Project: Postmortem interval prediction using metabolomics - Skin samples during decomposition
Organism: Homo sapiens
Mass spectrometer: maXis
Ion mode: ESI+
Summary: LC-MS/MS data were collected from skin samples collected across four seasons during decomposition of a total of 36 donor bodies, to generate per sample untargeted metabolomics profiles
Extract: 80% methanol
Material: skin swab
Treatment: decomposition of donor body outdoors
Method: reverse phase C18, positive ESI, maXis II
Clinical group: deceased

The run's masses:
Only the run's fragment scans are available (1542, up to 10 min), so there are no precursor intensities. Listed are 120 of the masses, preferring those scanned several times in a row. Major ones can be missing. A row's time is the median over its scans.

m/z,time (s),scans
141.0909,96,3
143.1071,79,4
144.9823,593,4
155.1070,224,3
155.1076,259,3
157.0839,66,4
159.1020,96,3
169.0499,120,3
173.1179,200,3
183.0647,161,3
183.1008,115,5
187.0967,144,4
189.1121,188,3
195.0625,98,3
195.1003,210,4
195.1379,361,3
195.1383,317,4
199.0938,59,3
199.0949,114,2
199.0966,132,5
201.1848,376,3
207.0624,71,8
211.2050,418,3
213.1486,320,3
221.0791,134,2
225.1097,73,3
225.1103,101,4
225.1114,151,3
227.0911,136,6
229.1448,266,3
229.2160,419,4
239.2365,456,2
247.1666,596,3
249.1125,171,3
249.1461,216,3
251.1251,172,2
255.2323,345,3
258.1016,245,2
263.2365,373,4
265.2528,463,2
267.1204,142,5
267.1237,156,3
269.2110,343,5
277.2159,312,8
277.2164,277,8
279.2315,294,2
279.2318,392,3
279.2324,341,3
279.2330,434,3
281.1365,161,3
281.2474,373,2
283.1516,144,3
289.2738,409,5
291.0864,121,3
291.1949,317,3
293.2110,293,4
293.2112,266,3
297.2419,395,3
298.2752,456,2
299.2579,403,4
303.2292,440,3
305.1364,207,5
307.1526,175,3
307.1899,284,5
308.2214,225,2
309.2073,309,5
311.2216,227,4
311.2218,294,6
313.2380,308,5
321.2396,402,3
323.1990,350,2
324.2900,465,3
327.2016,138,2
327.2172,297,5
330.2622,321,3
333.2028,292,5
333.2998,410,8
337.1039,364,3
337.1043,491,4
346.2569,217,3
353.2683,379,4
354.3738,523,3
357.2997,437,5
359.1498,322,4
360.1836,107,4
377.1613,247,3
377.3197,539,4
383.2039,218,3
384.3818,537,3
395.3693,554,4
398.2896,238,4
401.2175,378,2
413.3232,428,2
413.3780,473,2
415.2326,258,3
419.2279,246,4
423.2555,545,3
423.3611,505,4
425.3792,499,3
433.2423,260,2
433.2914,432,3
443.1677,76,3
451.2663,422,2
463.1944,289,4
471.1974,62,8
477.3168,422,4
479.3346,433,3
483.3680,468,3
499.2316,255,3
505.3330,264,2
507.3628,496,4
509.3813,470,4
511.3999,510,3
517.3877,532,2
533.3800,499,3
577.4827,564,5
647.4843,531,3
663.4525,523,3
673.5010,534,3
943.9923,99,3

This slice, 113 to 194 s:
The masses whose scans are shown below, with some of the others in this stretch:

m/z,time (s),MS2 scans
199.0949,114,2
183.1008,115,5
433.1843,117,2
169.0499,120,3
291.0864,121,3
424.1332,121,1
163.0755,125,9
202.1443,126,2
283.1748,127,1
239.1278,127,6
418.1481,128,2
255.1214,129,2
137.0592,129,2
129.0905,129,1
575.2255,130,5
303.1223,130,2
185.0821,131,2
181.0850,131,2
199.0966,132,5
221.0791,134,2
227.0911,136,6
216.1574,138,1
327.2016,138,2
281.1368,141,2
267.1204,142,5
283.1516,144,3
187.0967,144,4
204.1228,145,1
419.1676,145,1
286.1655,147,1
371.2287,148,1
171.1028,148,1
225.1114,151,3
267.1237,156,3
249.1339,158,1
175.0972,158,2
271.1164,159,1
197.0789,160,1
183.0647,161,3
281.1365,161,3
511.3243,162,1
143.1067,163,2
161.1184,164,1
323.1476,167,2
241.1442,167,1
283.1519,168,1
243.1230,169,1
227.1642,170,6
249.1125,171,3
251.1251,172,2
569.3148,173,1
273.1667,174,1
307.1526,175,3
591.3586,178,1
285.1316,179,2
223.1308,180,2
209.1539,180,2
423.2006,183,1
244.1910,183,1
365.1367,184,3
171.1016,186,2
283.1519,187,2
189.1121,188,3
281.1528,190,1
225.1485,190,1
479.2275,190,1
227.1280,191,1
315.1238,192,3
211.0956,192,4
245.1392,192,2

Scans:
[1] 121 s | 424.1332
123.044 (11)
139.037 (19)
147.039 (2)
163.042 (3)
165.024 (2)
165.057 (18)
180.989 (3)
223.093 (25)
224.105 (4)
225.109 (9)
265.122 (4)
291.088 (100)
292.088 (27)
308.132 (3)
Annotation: Best ion formula, uncertain: C20H23O10+. What was isolated is the M+1 isotope of that ion. Confidence 0.68.

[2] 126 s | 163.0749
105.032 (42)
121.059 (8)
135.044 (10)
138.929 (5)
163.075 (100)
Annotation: The ion is C10H11O2+. Possibly formed in the source. Confidence 0.95.
Fragment ions:
163.075 C10H11O2+ (precursor)
135.044 C8H7O2+ (C2H4 lost)
105.032 C7H5O+ (C3H6O lost)

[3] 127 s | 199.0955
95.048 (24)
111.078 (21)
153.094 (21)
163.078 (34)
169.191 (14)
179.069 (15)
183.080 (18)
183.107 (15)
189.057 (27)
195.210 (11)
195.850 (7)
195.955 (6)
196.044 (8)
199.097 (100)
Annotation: The ion is C10H15O4+. A better scan would help confirm this.

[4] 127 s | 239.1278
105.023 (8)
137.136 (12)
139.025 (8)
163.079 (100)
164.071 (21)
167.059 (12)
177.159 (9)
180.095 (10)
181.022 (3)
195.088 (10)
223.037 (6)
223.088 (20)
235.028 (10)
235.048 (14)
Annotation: The ion is C13H19O4+. A better scan would help confirm this. Much of the strong signal is not assigned to this ion.

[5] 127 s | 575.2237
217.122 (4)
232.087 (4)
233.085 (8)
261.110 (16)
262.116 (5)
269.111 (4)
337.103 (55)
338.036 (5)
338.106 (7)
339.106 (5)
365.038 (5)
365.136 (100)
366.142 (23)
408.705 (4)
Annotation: Ion C31H36NaO9+, likely [M+Na]+ of C31H36O9; structure open. Confidence 0.75.
Fragment ions:
337.103 C18H18NaO5+

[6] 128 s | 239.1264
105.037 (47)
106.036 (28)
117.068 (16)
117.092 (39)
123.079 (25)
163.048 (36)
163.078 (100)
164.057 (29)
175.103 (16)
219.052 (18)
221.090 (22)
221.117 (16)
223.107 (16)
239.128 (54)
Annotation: The ion is C13H19O4+. A better scan would help confirm this. Much of the strong signal is not assigned to this ion.

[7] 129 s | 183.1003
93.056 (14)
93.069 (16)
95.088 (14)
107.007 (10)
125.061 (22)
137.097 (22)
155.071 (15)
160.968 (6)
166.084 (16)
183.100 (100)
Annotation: Best ion formula, uncertain: C10H15O3+. Confidence 0.65.
Fragment ions:
183.100 C10H15O3+ (precursor)
155.071 C8H11O3+ (C2H4 lost)
137.097 C9H13O+ (CH2O2 lost)
125.061 C7H9O2+ (C3H6O lost)
93.069 C7H9+ (C3H6O3 lost)
93.056 C3H9O3+ (C7H6 lost)
Ranked candidates for C10H14O3 [M+H]+:
8% 3-hydroxy-4,7,7-trimethylbicyclo[2.2.1]heptane-2,6-dione, CC1(C)C2C(=O)CC1(C)C(O)C2=O
3% 2-(2-oxopropyl)-3-propan-2-yl-2H-furan-5-one, CC(=O)CC1OC(=O)C=C1C(C)C
89% not listed

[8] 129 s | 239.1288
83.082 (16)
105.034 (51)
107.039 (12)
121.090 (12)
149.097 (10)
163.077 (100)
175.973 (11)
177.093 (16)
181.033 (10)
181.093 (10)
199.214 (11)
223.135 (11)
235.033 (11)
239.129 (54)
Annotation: The ion is C13H19O4+. A better scan would help confirm this.

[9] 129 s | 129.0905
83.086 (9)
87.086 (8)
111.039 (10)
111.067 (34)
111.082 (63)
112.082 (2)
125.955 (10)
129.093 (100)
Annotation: Ion C7H13O2+, likely [M+H]+ of C7H12O2; structure open. Confidence 0.94.
Fragment ions:
129.093 C7H13O2+ (precursor)
111.082 C7H11O+ (H2O lost)
83.086 C6H11+ (CH2O2 lost)
Ranked candidates for C7H12O2 [M+H]+:
25% 2-heptenoic acid, CCCCC=CC(=O)O
10% 5-propyloxolan-2-one, CCCC1CCC(=O)O1
6% CC1CCC(=O)OC1C
4% 3-Methyl-2-hexenoic acid, CCCC(C)=CC(=O)O
55% not listed

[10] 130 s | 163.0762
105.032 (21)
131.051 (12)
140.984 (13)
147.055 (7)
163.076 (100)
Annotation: The ion is C10H11O2+. A better scan would help confirm this.

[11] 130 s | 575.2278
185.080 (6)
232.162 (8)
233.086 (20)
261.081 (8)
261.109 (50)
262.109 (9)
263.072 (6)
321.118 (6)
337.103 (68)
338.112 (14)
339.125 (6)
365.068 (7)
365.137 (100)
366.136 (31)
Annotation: Ion C31H36NaO9+, likely [M+Na]+ of C31H36O9; structure open. Confidence 0.75.
Fragment ions:
365.068 C20H13O7+
339.125 C20H19O5+
337.103 C18H18NaO5+
261.109 C13H18NaO4+

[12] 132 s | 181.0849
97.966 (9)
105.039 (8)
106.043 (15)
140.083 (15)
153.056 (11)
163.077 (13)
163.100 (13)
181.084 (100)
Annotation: Best ion formula, uncertain: C10H13O3+. Confidence 0.86.
Fragment ions:
181.084 C10H13O3+ (precursor)
163.077 C10H11O2+ (H2O lost)
153.056 C8H9O3+ (C2H4 lost)

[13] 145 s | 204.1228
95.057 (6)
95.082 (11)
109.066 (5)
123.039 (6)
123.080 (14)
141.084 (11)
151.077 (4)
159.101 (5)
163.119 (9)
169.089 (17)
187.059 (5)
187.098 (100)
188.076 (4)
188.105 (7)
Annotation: Ion C9H18NO4+, likely [M+NH4]+ of C9H14O4; structure open. Confidence 0.94.
Fragment ions:
187.098 C9H15O4+ (NH3 lost)
159.101 C8H15O3+ (CH3NO lost)
123.080 C8H11O+
109.066 C7H9O+
Ranked candidates for C9H14O4 [M+NH4]+:
7% 5-(2-Methylpropyl)tetrahydro-2-oxo-3-furancarboxylic acid, CC(C)CC1CC(C(=O)O)C(=O)O1
6% 5-Butyltetrahydro-2-oxo-3-furancarboxylic acid, CCCCC1CC(C(=O)O)C(=O)O1
87% not listed

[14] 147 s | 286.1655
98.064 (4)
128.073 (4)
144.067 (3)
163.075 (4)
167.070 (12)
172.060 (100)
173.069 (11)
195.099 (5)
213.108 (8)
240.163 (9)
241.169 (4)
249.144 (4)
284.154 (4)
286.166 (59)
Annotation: The ion is C14H24NO5+. Confidence 0.94.
Fragment ions:
286.166 C14H24NO5+ (precursor)
172.060 C7H10NO4+
167.070 C9H11O3+

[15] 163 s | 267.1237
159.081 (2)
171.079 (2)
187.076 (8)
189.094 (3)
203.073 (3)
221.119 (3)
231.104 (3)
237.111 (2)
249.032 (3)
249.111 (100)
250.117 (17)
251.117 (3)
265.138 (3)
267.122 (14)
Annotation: Level 3: related to the [M+H]+ ion of Citrinin, CC1=c2c(C)c(O)c(C(=O)O)c(O)c2=COC1C, with +CH4 (+16.0313 Da). So [M+H]+ of C14H18O5. Treat the relationship as a lead only.
Fragment ions:
267.122 C14H19O5+ (precursor)
249.111 C14H17O4+ (H2O lost)
231.104 C14H15O3+ (2 H2O lost)
221.119 C13H17O3+ (CH2O2 lost)
203.073 C12H11O3+
187.076 C12H11O2+
159.081 C11H11O+

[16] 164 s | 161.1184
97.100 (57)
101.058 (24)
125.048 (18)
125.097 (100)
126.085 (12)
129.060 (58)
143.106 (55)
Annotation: Ion C8H17O3+, likely [M+H]+ of C8H16O3; structure open. Confidence 0.94.
Fragment ions:
143.106 C8H15O2+ (H2O lost)
125.097 C8H13O+ (2 H2O lost)
101.058 C5H9O2+ (C3H8O lost)
97.100 C7H13+ (CH2O2 + H2O lost)
Ranked candidates for C8H16O3 [M+H]+:
39% 3-Hydroxyoctanoic acid, CCCCCC(O)CC(=O)O
17% 7-Hydroxyoctanoic acid, CC(O)CCCCCC(=O)O
15% 8-Hydroxyoctanoic acid, O=C(O)CCCCCCCO
4% 4-hydroxy-octanoic acid, CCCCC(O)CCC(=O)O
25% not listed

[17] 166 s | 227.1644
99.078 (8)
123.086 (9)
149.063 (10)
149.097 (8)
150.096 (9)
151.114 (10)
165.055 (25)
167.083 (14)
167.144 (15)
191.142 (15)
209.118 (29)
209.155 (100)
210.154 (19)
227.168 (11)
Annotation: The ion is C13H23O3+. Confidence 0.91.
Fragment ions:
209.155 C13H21O2+ (H2O lost)
191.142 C13H19O+ (2 H2O lost)
167.144 C11H19O+ (C2H4O2 lost)
149.097 C10H13O+

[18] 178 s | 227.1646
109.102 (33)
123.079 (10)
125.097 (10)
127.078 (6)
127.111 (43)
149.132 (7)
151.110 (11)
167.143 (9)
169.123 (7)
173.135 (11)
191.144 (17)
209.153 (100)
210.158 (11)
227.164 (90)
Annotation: The ion is C13H23O3+. Confidence 1.00.
Fragment ions:
227.164 C13H23O3+ (precursor)
209.153 C13H21O2+ (H2O lost)
191.144 C13H19O+ (2 H2O lost)
169.123 C10H17O2+ (C3H6O lost)
167.143 C11H19O+ (C2H4O2 lost)
149.132 C11H17+ (C2H6O3 lost)
127.111 C8H15O+
125.097 C8H13O+
123.079 C8H11O+
109.102 C8H13+

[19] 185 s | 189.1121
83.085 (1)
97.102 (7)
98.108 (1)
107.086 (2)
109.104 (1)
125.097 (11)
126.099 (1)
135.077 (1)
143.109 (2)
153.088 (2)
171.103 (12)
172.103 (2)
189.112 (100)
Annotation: [M+H]+ of Azelaic acid (C9H16O4); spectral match. O=C(O)CCCCCCCC(=O)O Shorthand FA 9:1;O2. Stereochemistry is not determined.
Fragment ions:
189.112 C9H17O4+ (precursor)
171.103 C9H15O3+ (H2O lost)
125.097 C8H13O+ (CH2O2 + H2O lost)
107.086 C8H11+
97.102 C7H13+ (C2H4O4 lost)
83.085 C6H11+

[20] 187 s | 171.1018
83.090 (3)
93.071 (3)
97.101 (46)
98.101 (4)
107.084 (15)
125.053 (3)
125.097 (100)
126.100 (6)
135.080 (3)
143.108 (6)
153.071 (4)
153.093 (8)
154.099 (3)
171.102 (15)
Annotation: Elutes with scan 19, and together they fit one molecule, C9H16O4, as [M+H]+ there and [M+H-H2O]+ here. The ion is then C9H15O3+.
Fragment ions:
171.102 C9H15O3+ (precursor)
143.108 C8H15O2+ (CO lost)
125.097 C8H13O+ (CH2O2 lost)
107.084 C8H11+ (CH2O2 + H2O lost)
97.101 C7H13+ (C2H2O3 lost)

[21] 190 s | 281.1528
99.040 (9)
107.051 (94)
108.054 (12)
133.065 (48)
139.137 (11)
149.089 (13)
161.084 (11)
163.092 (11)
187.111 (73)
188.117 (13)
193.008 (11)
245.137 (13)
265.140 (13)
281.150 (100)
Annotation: Best ion formula, uncertain: C19H21O2+. Confidence 0.77.
Fragment ions:
281.150 C19H21O2+ (precursor)
187.111 C13H15O+ (C6H6O lost)
133.065 C9H9O+
107.051 C7H7O+

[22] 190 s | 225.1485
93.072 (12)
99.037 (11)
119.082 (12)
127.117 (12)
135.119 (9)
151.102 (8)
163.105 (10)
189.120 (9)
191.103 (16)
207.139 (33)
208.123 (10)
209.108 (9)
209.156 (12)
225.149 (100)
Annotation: Best ion formula, uncertain: C13H21O3+.

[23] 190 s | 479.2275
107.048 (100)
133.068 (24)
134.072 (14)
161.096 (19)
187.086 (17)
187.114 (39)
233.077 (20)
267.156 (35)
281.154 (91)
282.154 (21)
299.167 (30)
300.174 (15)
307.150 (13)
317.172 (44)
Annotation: Best ion formula, uncertain: C25H35O9+. Confidence 0.64.
Fragment ions:
317.172 C19H25O4+
299.167 C19H23O3+
281.154 C19H21O2+
187.114 C13H15O+
161.096 C11H13O+
107.048 C7H7O+
Ranked candidates for C25H34O9 [M+H]+:
38% OCC1OC(OC(CCc2ccc(O)cc2)CC(O)CCc2ccc(O)cc2)C(O)C(O)C1O
6% OCC1OC(OC(CCc2ccc(O)cc2)C(O)CCCc2ccc(O)cc2)C(O)C(O)C1O
56% not listed

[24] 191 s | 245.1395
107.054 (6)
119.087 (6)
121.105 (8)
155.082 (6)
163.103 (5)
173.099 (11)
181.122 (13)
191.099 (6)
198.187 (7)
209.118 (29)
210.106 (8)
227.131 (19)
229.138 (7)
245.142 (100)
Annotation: Losses from the precursor: H2O to 227.131, 2 H2O to 209.118. No confident formula. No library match.

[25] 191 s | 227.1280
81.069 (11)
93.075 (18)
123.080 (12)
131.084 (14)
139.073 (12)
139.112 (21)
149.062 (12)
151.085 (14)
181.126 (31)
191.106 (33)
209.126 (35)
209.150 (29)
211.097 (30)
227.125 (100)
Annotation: Losses from the precursor: 2 H2O to 191.106, C6H10O4 to 81.069. No confident formula. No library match.

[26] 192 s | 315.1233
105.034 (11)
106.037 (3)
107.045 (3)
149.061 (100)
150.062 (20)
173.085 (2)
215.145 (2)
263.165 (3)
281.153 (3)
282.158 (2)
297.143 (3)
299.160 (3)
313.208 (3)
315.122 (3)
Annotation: Likely Diethylene glycol dibenzoate, O=C(OCCOCCOC(=O)c1ccccc1)c1ccccc1 (C18H18O5, [M+H]+). Confidence 0.85.
Fragment ions:
315.122 C18H19O5+ (precursor)
149.061 C9H9O2+
105.034 C7H5O+ benzoyl
Ranked candidates for C18H18O5 [M+H]+:
85% Diethylene glycol dibenzoate, O=C(OCCOCCOC(=O)c1ccccc1)c1ccccc1
15% not listed

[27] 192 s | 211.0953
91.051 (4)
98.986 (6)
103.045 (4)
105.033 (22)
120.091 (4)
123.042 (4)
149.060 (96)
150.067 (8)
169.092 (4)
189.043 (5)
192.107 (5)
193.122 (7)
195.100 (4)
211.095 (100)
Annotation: Ion C11H15O4+, likely [M+H]+ of C11H14O4; structure open. Confidence 0.79.
Fragment ions:
211.095 C11H15O4+ (precursor)
149.060 C9H9O2+ (C2H6O2 lost)
105.033 C7H5O+
Ranked candidates for C11H14O4 [M+H]+:
8% 2-(2-Hydroxyethoxy)ethyl benzoate, O=C(OCCOCCO)c1ccccc1
3% 3-(2,3-dihydro-1,4-benzodioxin-6-yl)propane-1,1-diol, OC(O)CCc1ccc2c(c1)OCCO2
89% not listed

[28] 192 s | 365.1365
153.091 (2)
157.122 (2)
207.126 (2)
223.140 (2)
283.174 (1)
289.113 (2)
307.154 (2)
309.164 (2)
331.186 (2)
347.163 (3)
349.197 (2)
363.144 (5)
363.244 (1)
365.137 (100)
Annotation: Best ion formula, uncertain: C20H22NaO5+. Another ion of the same compound would help confirm this.

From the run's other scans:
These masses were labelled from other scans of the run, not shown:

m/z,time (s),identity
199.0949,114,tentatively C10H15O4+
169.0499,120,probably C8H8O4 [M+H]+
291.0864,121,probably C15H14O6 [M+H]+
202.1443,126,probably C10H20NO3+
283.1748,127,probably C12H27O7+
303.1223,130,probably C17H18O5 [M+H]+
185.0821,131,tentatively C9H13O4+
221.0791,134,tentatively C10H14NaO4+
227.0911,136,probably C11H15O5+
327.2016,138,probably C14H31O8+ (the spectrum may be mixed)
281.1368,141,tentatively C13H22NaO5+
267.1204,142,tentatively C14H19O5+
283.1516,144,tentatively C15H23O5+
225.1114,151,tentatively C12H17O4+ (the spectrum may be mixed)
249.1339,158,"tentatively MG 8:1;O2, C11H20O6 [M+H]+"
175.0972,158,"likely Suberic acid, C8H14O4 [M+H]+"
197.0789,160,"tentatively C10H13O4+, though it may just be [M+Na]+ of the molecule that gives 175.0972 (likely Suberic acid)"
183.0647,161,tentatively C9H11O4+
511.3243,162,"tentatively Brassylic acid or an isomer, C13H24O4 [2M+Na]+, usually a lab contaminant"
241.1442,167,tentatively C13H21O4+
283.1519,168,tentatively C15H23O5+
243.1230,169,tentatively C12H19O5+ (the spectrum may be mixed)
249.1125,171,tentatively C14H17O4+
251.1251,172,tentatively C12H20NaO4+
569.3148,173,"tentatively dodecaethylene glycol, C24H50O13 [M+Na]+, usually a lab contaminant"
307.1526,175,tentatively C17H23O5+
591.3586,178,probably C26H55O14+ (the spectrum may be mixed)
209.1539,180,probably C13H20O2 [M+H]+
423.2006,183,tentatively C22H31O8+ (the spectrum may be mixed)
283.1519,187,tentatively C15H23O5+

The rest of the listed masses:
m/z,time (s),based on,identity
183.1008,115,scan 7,tentatively C10H15O3+
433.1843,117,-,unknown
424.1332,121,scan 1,perhaps an isotope peak of C20H23O10+
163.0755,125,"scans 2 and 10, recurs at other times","C10H11O2+ (perhaps background, or a peak's tail)"
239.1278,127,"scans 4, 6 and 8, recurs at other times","probably C13H19O4+ (the spectrum may be mixed) (perhaps background, or a peak's tail)"
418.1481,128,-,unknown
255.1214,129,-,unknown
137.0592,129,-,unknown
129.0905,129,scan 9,probably C7H12O2 [M+H]+
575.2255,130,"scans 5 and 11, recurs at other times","probably C31H36O9 [M+Na]+ (perhaps background, or a peak's tail)"
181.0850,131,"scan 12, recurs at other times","tentatively C10H13O3+ (perhaps background, or a peak's tail)"
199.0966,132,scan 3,probably C10H15O4+
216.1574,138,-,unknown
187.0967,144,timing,probably [M+H]+ of the molecule that gives 204.1228 (C9H14O4)
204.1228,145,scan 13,probably C9H14O4 [M+NH4]+
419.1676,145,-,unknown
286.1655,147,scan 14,C14H24NO5+
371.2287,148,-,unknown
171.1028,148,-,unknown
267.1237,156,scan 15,probably C14H18O5 [M+H]+
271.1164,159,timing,probably [M+Na]+ of the molecule that gives 249.1339 (tentatively MG 8:1;O2)
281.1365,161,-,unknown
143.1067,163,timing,probably [M+H-H2O]+ of the molecule that gives 161.1184 (C8H16O3)
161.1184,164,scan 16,probably C8H16O3 [M+H]+
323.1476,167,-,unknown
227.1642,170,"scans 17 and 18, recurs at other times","C13H23O3+ (perhaps background, or a peak's tail)"
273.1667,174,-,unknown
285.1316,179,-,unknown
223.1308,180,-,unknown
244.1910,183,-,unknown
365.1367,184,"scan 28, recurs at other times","tentatively C20H22NaO5+ (perhaps background, or a peak's tail)"
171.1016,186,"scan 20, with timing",probably [M+H-H2O]+ of the molecule that gives 189.1121 (putatively Azelaic acid)
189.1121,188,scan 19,"putatively Azelaic acid, C9H16O4 [M+H]+"
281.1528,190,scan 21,tentatively C19H21O2+
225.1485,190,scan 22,tentatively C13H21O3+
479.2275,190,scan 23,tentatively C25H35O9+
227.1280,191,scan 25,unknown
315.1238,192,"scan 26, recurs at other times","likely Diethylene glycol dibenzoate, C18H18O5 [M+H]+, usually a lab contaminant (perhaps background, or a peak's tail)"
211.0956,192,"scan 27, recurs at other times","probably C11H14O4 [M+H]+ (perhaps background, or a peak's tail)"
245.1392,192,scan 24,unknown

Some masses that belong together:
- At 145 s, 2 masses probably come from one molecule, C9H14O4: 204.1228 [M+NH4]+ and 187.0967 [M+H]+.
- At 158 s, 2 masses probably come from one molecule, tentatively MG 8:1;O2 (C11H20O6): 249.1339 [M+H]+ and 271.1164 [M+Na]+.
- At 164 s, 2 masses probably come from one molecule, C8H16O3: 161.1184 [M+H]+ and 143.1067 [M+H-H2O]+.
- At 188 s, 2 masses probably come from one molecule, putatively Azelaic acid (C9H16O4): 189.1121 [M+H]+ and 171.1016 [M+H-H2O]+.